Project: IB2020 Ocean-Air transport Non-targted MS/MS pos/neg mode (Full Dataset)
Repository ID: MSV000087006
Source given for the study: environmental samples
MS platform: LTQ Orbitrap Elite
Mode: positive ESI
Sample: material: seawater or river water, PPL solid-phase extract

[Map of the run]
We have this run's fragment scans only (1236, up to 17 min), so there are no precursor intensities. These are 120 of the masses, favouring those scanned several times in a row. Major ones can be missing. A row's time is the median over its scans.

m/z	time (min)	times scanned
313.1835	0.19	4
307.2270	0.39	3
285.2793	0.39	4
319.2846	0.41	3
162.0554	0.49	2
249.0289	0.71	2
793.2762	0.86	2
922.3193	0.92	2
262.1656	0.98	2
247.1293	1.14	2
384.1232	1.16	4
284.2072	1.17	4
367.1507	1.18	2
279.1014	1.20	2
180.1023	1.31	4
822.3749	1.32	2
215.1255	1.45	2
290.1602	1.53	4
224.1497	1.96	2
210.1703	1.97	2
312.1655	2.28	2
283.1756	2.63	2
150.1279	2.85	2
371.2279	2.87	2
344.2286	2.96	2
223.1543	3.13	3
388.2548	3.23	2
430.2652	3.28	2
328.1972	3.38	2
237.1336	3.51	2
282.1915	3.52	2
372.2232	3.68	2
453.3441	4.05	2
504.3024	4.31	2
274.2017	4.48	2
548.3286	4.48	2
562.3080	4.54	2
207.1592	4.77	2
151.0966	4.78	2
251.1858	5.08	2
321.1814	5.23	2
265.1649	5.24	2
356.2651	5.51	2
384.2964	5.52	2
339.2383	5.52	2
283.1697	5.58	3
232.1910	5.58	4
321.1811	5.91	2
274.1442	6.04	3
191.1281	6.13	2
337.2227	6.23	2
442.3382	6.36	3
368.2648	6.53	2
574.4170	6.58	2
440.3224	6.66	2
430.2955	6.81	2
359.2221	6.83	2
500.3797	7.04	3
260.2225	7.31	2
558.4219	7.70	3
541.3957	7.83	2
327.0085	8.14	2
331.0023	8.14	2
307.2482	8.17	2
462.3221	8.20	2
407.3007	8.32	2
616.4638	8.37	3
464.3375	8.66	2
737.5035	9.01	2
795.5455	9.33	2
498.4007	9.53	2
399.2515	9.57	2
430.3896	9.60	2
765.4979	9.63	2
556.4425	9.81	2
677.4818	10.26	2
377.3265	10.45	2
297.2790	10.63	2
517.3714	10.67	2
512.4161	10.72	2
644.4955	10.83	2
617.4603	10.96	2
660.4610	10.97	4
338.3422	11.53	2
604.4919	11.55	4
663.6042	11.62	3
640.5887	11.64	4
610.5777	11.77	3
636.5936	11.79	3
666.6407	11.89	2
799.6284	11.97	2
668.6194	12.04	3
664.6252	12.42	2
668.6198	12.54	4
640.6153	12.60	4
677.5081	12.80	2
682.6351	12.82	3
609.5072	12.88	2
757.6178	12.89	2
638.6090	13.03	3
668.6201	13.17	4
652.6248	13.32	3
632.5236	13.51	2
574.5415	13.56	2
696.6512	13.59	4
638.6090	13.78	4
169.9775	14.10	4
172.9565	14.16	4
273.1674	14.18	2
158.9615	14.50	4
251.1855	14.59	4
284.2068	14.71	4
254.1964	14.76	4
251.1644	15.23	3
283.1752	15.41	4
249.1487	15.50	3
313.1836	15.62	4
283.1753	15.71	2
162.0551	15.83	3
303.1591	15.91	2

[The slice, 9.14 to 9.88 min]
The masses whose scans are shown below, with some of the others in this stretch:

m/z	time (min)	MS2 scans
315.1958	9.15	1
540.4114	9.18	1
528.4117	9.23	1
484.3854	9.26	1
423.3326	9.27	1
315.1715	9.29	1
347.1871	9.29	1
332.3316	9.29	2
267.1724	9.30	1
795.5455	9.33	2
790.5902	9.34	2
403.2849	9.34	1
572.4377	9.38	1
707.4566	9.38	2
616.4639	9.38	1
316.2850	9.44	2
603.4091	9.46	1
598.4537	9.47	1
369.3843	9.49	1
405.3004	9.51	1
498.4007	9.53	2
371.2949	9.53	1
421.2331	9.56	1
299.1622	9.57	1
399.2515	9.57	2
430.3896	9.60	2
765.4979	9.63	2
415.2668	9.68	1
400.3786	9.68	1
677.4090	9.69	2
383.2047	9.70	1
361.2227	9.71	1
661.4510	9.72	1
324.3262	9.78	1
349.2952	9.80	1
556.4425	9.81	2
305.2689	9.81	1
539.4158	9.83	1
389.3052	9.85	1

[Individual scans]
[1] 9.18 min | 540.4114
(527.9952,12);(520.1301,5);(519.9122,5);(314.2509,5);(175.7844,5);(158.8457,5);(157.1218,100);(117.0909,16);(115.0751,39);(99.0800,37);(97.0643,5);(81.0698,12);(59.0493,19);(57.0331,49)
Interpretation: Likely formula C27H54O9 ([M+NH4]+, ion C27H58NO9+). Confidence 0.87. Likely class: Organooxygen compounds.
Structure candidates for C27H54O9 [M+NH4]+, most likely first:
C=CCOCC(C)OCC(C)OCC(C)OCC(C)OCC(C)OCC(C)OCC(C)OCC(C)O (in silico): 0.19
C=CCOC(C)COC(C)COC(C)COC(C)COC(C)COC(C)COC(C)COC(C)CO (in silico): 0.03
not listed: 0.78
Annotated peaks:
57.0331 C3H5O+
59.0493 C3H7O+
81.0698 C6H9+
97.0643 C6H9O+
99.0800 C6H11O+
115.0751 C6H11O2+
117.0909 C6H13O2+
157.1218 C9H17O2+

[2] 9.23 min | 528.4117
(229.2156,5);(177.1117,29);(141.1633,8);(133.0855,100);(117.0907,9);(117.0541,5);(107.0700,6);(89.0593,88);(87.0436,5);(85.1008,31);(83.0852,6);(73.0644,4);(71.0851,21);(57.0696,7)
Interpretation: Likely CCCCCCCCCCOCCOCCOCCOCCOCCOCCOCCOCCO or a close isomer (C26H54O9, [M+NH4]+). Confidence 0.71. Likely class: Organooxygen compounds.
Annotated peaks:
57.0696 C4H9+
71.0851 C5H11+
73.0644 C4H9O+
83.0852 C6H11+
85.1008 C6H13+
87.0436 C4H7O2+
89.0593 C4H9O2+
107.0700 C4H11O3+
117.0541 C5H9O3+
117.0907 C6H13O2+
133.0855 C6H13O3+
141.1633 C10H21+
177.1117 C8H17O4+
229.2156 C14H29O2+

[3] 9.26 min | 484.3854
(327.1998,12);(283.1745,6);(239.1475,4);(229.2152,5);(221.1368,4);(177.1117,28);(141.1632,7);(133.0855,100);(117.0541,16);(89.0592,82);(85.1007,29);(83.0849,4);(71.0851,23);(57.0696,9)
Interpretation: Tentatively CCCCCCCCCCOCCOCCOCCOCCOCCOCCOCCO or a related isomer (C24H50O8, [M+NH4]+). Confidence 0.65. Likely class: Organooxygen compounds.
Annotated peaks:
57.0696 C4H9+
71.0851 C5H11+
83.0849 C6H11+
85.1007 C6H13+
89.0592 C4H9O2+
117.0541 C5H9O3+
133.0855 C6H13O3+
141.1632 C10H21+
177.1117 C8H17O4+
221.1368 C10H21O5+
229.2152 C14H29O2+
283.1745 C12H27O7+
327.1998 C14H31O8+

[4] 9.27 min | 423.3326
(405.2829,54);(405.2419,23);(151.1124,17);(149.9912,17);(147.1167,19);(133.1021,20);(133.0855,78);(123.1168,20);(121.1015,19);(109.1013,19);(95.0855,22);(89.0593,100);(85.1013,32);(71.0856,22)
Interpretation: Tentative composition C22H47O7+. Confidence 0.58.
Structure candidates for C22H46O7 [M+H]+, most likely first:
CCCCCCCCCCOCCOCCOCCOCCOCCOCCO: 0.39
not listed: 0.61
Annotated peaks:
71.0856 C5H11+
85.1013 C6H13+
89.0593 C4H9O2+
95.0855 C7H11+
109.1013 C8H13+
121.1015 C9H13+
123.1168 C9H15+
133.0855 C6H13O3+
147.1167 C11H15+

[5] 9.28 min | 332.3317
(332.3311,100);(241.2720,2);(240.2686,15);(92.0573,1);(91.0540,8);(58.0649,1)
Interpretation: [M]+ of C23H42N: Benzyl-dimethyl-tetradecylammonium, CCCCCCCCCCCCCC[N+](C)(C)Cc1ccccc1, or an isomer much like it. Confidence 0.96. Likely class: Benzene and substituted derivatives.
Annotated peaks:
58.0649 C3H8N+
91.0540 C7H7+
240.2686 C16H34N+ (C7H8 lost)
332.3311 C23H42N+ (precursor)

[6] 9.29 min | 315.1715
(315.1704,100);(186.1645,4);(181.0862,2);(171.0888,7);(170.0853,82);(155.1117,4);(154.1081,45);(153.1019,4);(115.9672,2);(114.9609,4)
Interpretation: By mass alone: 154.1081 C6H12N5+, 153.1019 C8H13N2O+.

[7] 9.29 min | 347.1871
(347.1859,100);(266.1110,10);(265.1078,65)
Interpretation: Tentative composition C20H27O5+. This scan alone may not settle the call.

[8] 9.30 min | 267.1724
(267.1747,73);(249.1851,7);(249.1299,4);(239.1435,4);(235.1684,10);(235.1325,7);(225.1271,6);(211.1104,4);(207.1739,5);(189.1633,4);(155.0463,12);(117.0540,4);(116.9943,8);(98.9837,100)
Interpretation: Ranked ion formulas (unconfirmed): C12H28O4P+, score 0.50. Top candidate: [M+H]+ of C12H27O4P. Assuming C12H28O4P+: fragments: 155.0463 C4H12O4P+, 98.9837 H4O4P+. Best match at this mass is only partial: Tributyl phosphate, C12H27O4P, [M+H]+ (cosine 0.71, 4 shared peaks).

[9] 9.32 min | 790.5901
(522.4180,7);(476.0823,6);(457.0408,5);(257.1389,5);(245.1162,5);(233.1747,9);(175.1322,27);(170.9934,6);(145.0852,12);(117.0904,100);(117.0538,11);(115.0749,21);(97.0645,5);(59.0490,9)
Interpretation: [M+NH4]+ of C39H80O14; best candidate, uncertain: CC(O)COC(C)COC(C)COC(C)COC(C)COC(C)COC(C)COC(C)COC(C)COC(C)COC(C)COC(C)COC(C)CO. Confidence 0.70. Likely class: Organooxygen compounds.
Structure candidates for C39H80O14 [M+NH4]+, most likely first:
CC(O)COC(C)COC(C)COC(C)COC(C)COC(C)COC(C)COC(C)COC(C)COC(C)COC(C)COC(C)COC(C)CO: 0.70
not listed: 0.30
Annotated peaks:
59.0490 C3H7O+
97.0645 C6H9O+
115.0749 C6H11O2+
117.0538 C5H9O3+
117.0904 C6H13O2+
145.0852 C7H13O3+
175.1322 C9H19O3+
233.1747 C12H25O4+
245.1162 C15H17O3+

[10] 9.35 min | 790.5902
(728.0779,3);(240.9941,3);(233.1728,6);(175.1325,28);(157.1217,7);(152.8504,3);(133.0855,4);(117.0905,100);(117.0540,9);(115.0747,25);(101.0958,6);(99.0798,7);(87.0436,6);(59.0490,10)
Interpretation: Likely CC(O)COC(C)COC(C)COC(C)COC(C)COC(C)COC(C)COC(C)COC(C)COC(C)COC(C)COC(C)COC(C)CO (C39H80O14, [M+NH4]+). Confidence 0.73. Likely class: Organooxygen compounds.
Structure candidates for C39H80O14 [M+NH4]+, most likely first:
CC(O)COC(C)COC(C)COC(C)COC(C)COC(C)COC(C)COC(C)COC(C)COC(C)COC(C)COC(C)COC(C)CO: 0.73
not listed: 0.27
Annotated peaks:
59.0490 C3H7O+
87.0436 C4H7O2+
99.0798 C6H11O+
101.0958 C6H13O+
115.0747 C6H11O2+
117.0540 C5H9O3+
117.0905 C6H13O2+
133.0855 C6H13O3+
157.1217 C9H17O2+
175.1325 C9H19O3+

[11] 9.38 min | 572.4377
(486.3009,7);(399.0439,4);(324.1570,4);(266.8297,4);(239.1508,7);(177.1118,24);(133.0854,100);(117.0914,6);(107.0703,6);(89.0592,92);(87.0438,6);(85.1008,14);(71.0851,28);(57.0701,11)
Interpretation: Tentatively CCCCCCCCCCOCCOCCOCCOCCOCCOCCOCCOCCOCCO or a related isomer (C28H58O10, [M+NH4]+). Confidence 0.51. Likely class: Organooxygen compounds.
Annotated peaks:
57.0701 C4H9+
71.0851 C5H11+
85.1008 C6H13+
87.0438 C4H7O2+
89.0592 C4H9O2+
107.0703 C4H11O3+
117.0914 C6H13O2+
133.0854 C6H13O3+
177.1118 C8H17O4+

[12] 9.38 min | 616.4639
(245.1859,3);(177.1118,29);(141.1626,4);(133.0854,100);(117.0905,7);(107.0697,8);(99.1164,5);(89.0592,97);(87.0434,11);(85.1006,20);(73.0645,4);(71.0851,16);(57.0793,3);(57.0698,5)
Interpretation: Likely formula C30H62O11 ([M+NH4]+, ion C30H66NO11+). Confidence 0.96. Likely class: Organooxygen compounds.
Structure candidates for C30H62O11 [M+NH4]+, most likely first:
CCCCCCCCCCOCCOCCOCCOCCOCCOCCOCCOCCOCCOCCO: 0.46
not listed: 0.54
Annotated peaks:
57.0698 C4H9+
71.0851 C5H11+
73.0645 C4H9O+
85.1006 C6H13+
87.0434 C4H7O2+
89.0592 C4H9O2+
99.1164 C7H15+
107.0697 C4H11O3+
117.0905 C6H13O2+
133.0854 C6H13O3+
177.1118 C8H17O4+

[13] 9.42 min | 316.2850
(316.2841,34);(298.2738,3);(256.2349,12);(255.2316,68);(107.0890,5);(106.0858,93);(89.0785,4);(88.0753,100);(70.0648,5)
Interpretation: Likely N,N-bis(2-hydroxyethyl)tetradecanamide, CCCCCCCCCCCCCC(=O)N(CCO)CCO or a close isomer (C18H37NO3, [M+H]+). Confidence 0.73. Likely class: Fatty Acyls.
Annotated peaks:
70.0648 C4H8N+
88.0753 C4H10NO+
106.0858 C4H12NO2+
255.2316 C16H31O2+ (C2H7NO lost)
316.2841 C18H38NO3+ (precursor)

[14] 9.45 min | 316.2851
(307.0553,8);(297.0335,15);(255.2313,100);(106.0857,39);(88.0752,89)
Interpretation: Likely N,N-bis(2-hydroxyethyl)tetradecanamide, CCCCCCCCCCCCCC(=O)N(CCO)CCO or a close isomer (C18H37NO3, [M+H]+). Confidence 0.71. Likely class: Fatty Acyls.
Annotated peaks:
88.0752 C4H10NO+
106.0857 C4H12NO2+
255.2313 C16H31O2+ (C2H7NO lost)

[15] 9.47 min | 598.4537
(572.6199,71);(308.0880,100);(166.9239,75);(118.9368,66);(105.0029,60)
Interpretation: Composition C30H64NO10+; not identified further. This scan alone may not settle the call.

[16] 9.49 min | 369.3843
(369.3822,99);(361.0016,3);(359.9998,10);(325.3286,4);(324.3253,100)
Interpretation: Likely formula C23H48N2O ([M+H]+, ion C23H49N2O+). Confidence 0.87.
Structure candidates for C23H48N2O [M+H]+, most likely first:
Stearamidopropyl dimethylamine, CCCCCCCCCCCCCCCCCC(=O)NCCCN(C)C: 0.36
N-[3-(dimethylamino)propyl]-16-methylheptadecanamide, CC(C)CCCCCCCCCCCCCCC(=O)NCCCN(C)C: 0.24
N-[1-(dimethylamino)propan-2-yl]octadecanamide, CCCCCCCCCCCCCCCCCC(=O)NC(C)CN(C)C: 0.07
not listed: 0.33
Annotated peaks:
324.3253 C21H42NO+ (C2H7N lost)
369.3822 C23H49N2O+ (precursor)

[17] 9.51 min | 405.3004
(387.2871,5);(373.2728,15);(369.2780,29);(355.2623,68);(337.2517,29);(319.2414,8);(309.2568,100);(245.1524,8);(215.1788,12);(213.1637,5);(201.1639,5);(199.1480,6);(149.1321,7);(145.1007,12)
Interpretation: C25H40O4, seen as [M+H]+. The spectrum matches methyl (3alpha)-3-hydroxy-12-oxocholan-24-oate, COC(=O)CCC(C)C1CCC2C3CCC4CC(O)CCC4(C)C3CC(=O)C12C (MSI level 2).
Annotated peaks:
145.1007 C11H13+
149.1321 C11H17+
199.1480 C15H19+
201.1639 C15H21+
213.1637 C16H21+
215.1788 C16H23+
245.1524 C16H21O2+
309.2568 C23H33+
319.2414 C24H31+
337.2517 C24H33O+
355.2623 C24H35O2+
369.2780 C25H37O2+ (2 H2O lost)
373.2728 C24H37O3+ (CH4O lost)
387.2871 C25H39O3+ (H2O lost)

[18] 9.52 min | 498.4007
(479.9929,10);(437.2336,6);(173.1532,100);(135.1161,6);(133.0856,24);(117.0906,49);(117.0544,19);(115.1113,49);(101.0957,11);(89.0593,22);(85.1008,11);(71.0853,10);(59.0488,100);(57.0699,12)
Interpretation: Likely formula C25H52O8 ([M+NH4]+, ion C25H56NO8+). Confidence 0.93. Likely class: Organooxygen compounds.
Structure candidates for C25H52O8 [M+NH4]+, most likely first:
CCCCOCC(C)OCC(C)OCC(C)OCC(C)OCC(C)OCC(C)OCC(C)O: 0.36
CCCCOC(C)COC(C)COC(C)COC(C)COC(C)COC(C)COC(C)CO: 0.07
CCC(C)OCC(C)OCC(C)OCC(C)OCC(C)OCC(C)OCC(C)OCC(C)O: 0.05
CC(C)COC(C)COC(C)COC(C)COC(C)COC(C)COC(C)COC(C)CO: 0.04
not listed: 0.48
Annotated peaks:
57.0699 C4H9+
59.0488 C3H7O+
71.0853 C5H11+
85.1008 C6H13+
89.0593 C4H9O2+
101.0957 C6H13O+
115.1113 C7H15O+
117.0544 C5H9O3+
117.0906 C6H13O2+
133.0856 C6H13O3+
135.1161 C10H15+
173.1532 C10H21O2+

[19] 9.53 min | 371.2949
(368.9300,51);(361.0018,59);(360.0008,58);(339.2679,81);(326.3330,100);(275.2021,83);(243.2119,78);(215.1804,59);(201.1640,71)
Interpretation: Tentative composition C25H39O2+.

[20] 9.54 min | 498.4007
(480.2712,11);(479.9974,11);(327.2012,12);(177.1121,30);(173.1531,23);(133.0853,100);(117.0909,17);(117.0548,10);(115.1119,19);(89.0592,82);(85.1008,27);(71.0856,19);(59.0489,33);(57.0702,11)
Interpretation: Likely formula C25H52O8 ([M+NH4]+, ion C25H56NO8+). Confidence 0.75.
Structure candidates for C25H52O8 [M+NH4]+, most likely first:
CCCCCCCCCCCOCCOCCOCCOCCOCCOCCOCCO: 0.30
CCCCCCOCCOCCOCCOCCOCCOCCOCCOCCCCC: 0.09
not listed: 0.61
Annotated peaks:
57.0702 C4H9+
59.0489 C3H7O+
71.0856 C5H11+
85.1008 C6H13+
89.0592 C4H9O2+
115.1119 C7H15O+
117.0548 C5H9O3+
117.0909 C6H13O2+
133.0853 C6H13O3+
173.1531 C10H21O2+
177.1121 C8H17O4+

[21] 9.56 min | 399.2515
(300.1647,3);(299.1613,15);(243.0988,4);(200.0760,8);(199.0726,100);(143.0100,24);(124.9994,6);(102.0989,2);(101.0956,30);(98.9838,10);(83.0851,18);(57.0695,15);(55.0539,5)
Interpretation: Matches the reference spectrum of Tri(butoxyethyl)phosphate. Formula C18H39O7P, ion [M+H]+, structure CCCCOCCOP(=O)(OCCOCCCC)OCCOCCCC. Compound class: Organic acids and derivatives > Organic phosphoric acids and derivatives.
Annotated peaks:
57.0695 C4H9+
83.0851 C6H11+
98.9838 H4O4P+
101.0956 C6H13O+
124.9994 C2H6O4P+
143.0100 C2H8O5P+
199.0726 C6H16O5P+
243.0988 C8H20O6P+
299.1613 C12H28O6P+

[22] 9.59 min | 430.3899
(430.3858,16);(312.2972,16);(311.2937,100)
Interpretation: Tentative composition C25H52NO4+. Confidence 0.80.
Structure candidates, most likely first:
bis(2-hydroxyethyl)-methyl-(2-octadecanoyloxyethyl)azanium, CCCCCCCCCCCCCCCCCC(=O)OCC[N+](C)(CCO)CCO as [M]+: 0.23
2-(2-prop-2-enoxyethoxy)ethyl octadecanoate, C=CCOCCOCCOC(=O)CCCCCCCCCCCCCCCCC as [M+NH4]+: 0.07
not listed: 0.70
Annotated peaks:
311.2937 C20H39O2+
430.3858 C25H52NO4+ (precursor)

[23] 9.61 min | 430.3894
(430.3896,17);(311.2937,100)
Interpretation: Tentative composition C25H52NO4+. This scan alone may not settle the call. Confidence 0.87.
Annotated peaks:
311.2937 C20H39O2+
430.3896 C25H52NO4+ (precursor)

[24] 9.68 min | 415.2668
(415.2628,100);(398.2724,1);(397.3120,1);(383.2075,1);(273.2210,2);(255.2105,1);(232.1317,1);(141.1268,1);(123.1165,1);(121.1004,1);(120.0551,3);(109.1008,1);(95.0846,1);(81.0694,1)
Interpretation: By mass alone: 141.1268 C9H17O+, 123.1165 C9H15+, 121.1004 C9H13+, 120.0551 C6H6N3+, 109.1008 C8H13+, 81.0694 C6H9+.

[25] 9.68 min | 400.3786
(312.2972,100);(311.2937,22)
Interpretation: Tentative composition C24H50NO3+. Some main peaks are unassigned, so the spectrum may be mixed.

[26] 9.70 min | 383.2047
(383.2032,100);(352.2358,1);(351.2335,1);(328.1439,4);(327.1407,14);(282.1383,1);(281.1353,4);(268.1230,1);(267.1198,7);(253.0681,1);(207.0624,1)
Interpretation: Likely Tributyl citrate, CCCCOC(=O)CC(O)(CC(=O)OCCCC)C(=O)OCCCC (C18H32O7, [M+Na]+). Confidence 0.86. Likely class: Carboxylic acids and derivatives.
Structure candidates for C18H32O7 [M+Na]+, most likely first:
Tributyl citrate, CCCCOC(=O)CC(O)(CC(=O)OCCCC)C(=O)OCCCC: 0.86
tris(2-methylpropyl) 2-hydroxypropane-1,2,3-tricarboxylate, CC(C)COC(=O)CC(O)(CC(=O)OCC(C)C)C(=O)OCC(C)C: 0.06
not listed: 0.08
Annotated peaks:
207.0624 C9H12NaO4+
253.0681 C10H14NaO6+
267.1198 C12H20NaO5+
281.1353 C13H22NaO5+
327.1407 C14H24NaO7+ (C4H8 lost)
383.2032 C18H32NaO7+ (precursor)

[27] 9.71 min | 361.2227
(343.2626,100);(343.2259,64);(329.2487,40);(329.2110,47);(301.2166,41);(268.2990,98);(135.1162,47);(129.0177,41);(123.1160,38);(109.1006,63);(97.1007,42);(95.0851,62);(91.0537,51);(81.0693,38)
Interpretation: Appears at about the same time as scan 26, and the two masses fit one molecule, C18H32O7, as [M+Na]+ there and [M+H]+ here. So this ion is probably C18H33O7+.
Annotated peaks:
81.0693 C6H9+
91.0537 C7H7+
95.0851 C7H11+
97.1007 C7H13+
109.1006 C8H13+
123.1160 C9H15+
129.0177 C5H5O4+
135.1162 C10H15+

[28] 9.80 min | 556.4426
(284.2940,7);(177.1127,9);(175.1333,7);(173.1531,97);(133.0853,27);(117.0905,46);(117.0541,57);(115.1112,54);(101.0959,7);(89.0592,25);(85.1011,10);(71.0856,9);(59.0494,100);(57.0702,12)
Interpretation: Likely formula C28H58O9 ([M+NH4]+, ion C28H62NO9+). Confidence 0.98. Likely class: Organooxygen compounds.
Annotated peaks:
57.0702 C4H9+
59.0494 C3H7O+
71.0856 C5H11+
85.1011 C6H13+
89.0592 C4H9O2+
101.0959 C6H13O+
115.1112 C7H15O+
117.0541 C5H9O3+
117.0905 C6H13O2+
133.0853 C6H13O3+
173.1531 C10H21O2+
284.2940 C18H38NO+

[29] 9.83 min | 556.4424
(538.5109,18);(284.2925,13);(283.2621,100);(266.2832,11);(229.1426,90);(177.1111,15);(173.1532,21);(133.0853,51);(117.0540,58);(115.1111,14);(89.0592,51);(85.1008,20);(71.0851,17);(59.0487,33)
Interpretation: Likely formula C28H58O9 ([M+NH4]+, ion C28H62NO9+). Confidence 0.89. Likely class: Organooxygen compounds.
Structure candidates for C28H58O9 [M+NH4]+, most likely first:
Octaethylene glycol monododecyl ether, CCCCCCCCCCCCOCCOCCOCCOCCOCCOCCOCCOCCO: 0.47
not listed: 0.53
Annotated peaks:
59.0487 C3H7O+
71.0851 C5H11+
85.1008 C6H13+
89.0592 C4H9O2+
115.1111 C7H15O+
117.0540 C5H9O3+
133.0853 C6H13O3+
173.1532 C10H21O2+
177.1111 C8H17O4+
229.1426 C12H21O4+
266.2832 C18H36N+
283.2621 C18H35O2+

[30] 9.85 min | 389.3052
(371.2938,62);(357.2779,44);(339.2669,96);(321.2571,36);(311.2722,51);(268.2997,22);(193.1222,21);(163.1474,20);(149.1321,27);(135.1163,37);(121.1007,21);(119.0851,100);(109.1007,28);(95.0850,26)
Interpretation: Composition C25H41O3+; not identified further. Confidence 1.00.
Annotated peaks:
95.0850 C7H11+
109.1007 C8H13+
119.0851 C9H11+
121.1007 C9H13+
135.1163 C10H15+
149.1321 C11H17+
163.1474 C12H19+
193.1222 C12H17O2+
311.2722 C23H35+ (C2H6O3 lost)
321.2571 C24H33+
339.2669 C24H35O+
357.2779 C24H37O2+ (CH4O lost)
371.2938 C25H39O2+ (H2O lost)

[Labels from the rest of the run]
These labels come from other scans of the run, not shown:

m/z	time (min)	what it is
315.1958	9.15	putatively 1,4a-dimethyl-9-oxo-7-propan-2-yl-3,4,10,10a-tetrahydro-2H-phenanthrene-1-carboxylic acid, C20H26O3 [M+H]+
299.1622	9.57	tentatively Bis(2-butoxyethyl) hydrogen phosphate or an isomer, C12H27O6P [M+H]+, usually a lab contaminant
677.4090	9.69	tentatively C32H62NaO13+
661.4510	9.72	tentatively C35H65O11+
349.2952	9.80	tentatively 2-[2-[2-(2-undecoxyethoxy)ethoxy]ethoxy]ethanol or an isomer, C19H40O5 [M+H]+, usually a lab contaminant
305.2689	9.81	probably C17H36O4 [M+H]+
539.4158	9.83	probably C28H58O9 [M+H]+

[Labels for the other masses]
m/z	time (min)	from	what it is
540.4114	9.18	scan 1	probably C27H54O9 [M+NH4]+
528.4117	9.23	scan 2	likely CCCCCCCCCCOCCOCCOCCOCCOCCOCCOCCOCCO or an isomer, C26H54O9 [M+NH4]+, usually a lab contaminant
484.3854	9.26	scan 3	tentatively CCCCCCCCCCOCCOCCOCCOCCOCCOCCOCCO or an isomer, C24H50O8 [M+NH4]+, usually a lab contaminant
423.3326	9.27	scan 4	tentatively C22H47O7+
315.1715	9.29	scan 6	unlabelled
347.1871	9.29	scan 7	tentatively C20H27O5+
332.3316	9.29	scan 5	Benzyl-dimethyl-tetradecylammonium or an isomer, C23H42N [M]+, usually a lab contaminant
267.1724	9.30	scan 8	unlabelled
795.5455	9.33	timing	probably [M+Na]+ of the molecule that gives 790.5902 (C39H80O14), usually a lab contaminant
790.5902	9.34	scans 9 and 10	likely CC(O)COC(C)COC(C)COC(C)COC(C)COC(C)COC(C)COC(C)COC(C)COC(C)COC(C)COC(C)COC(C)CO, C39H80O14 [M+NH4]+, usually a lab contaminant
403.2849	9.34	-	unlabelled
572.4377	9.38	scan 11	tentatively CCCCCCCCCCOCCOCCOCCOCCOCCOCCOCCOCCOCCO or an isomer, C28H58O10 [M+NH4]+, usually a lab contaminant
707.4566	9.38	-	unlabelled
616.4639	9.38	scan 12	probably C30H62O11 [M+NH4]+
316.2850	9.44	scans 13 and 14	likely N,N-bis(2-hydroxyethyl)tetradecanamide or an isomer, C18H37NO3 [M+H]+, usually a lab contaminant
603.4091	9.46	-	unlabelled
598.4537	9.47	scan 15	probably C30H64NO10+
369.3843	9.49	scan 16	probably C23H48N2O [M+H]+
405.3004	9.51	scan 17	putatively methyl (3alpha)-3-hydroxy-12-oxocholan-24-oate, C25H40O4 [M+H]+
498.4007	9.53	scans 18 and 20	probably C25H52O8 [M+NH4]+
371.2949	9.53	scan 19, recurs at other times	tentatively C25H39O2+ (perhaps background, or a peak's tail)
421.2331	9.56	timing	probably [M+Na]+ of the molecule that gives 399.2515 (putatively Tri(butoxyethyl)phosphate), usually a lab contaminant
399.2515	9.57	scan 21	putatively Tri(butoxyethyl)phosphate, C18H39O7P [M+H]+, usually a lab contaminant
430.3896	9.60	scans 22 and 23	tentatively C25H52NO4+
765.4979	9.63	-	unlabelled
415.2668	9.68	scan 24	unlabelled
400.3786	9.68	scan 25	tentatively C24H50NO3+ (the spectrum may be mixed)
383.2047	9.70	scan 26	likely Tributyl citrate, C18H32O7 [M+Na]+, usually a lab contaminant
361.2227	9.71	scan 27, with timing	probably [M+H]+ of the molecule that gives 383.2047 (likely Tributyl citrate), usually a lab contaminant
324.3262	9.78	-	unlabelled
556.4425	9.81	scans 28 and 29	probably C28H58O9 [M+NH4]+, in a PEG-type series, so probably a contaminant
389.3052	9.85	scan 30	C25H41O3+

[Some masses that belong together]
- At 9.34 min, 2 masses probably come from one molecule, likely CC(O)COC(C)COC(C)COC(C)COC(C)COC(C)COC(C)COC(C)COC(C)COC(C)COC(C)COC(C)COC(C)CO (C39H80O14), usually a lab contaminant: 790.5902 [M+NH4]+ and 795.5455 [M+Na]+.
- At 9.57 min, 2 masses probably come from one molecule, putatively Tri(butoxyethyl)phosphate (C18H39O7P), usually a lab contaminant: 399.2515 [M+H]+ and 421.2331 [M+Na]+.
- At 9.70 min, 2 masses probably come from one molecule, likely Tributyl citrate (C18H32O7), usually a lab contaminant: 383.2047 [M+Na]+ and 361.2227 [M+H]+.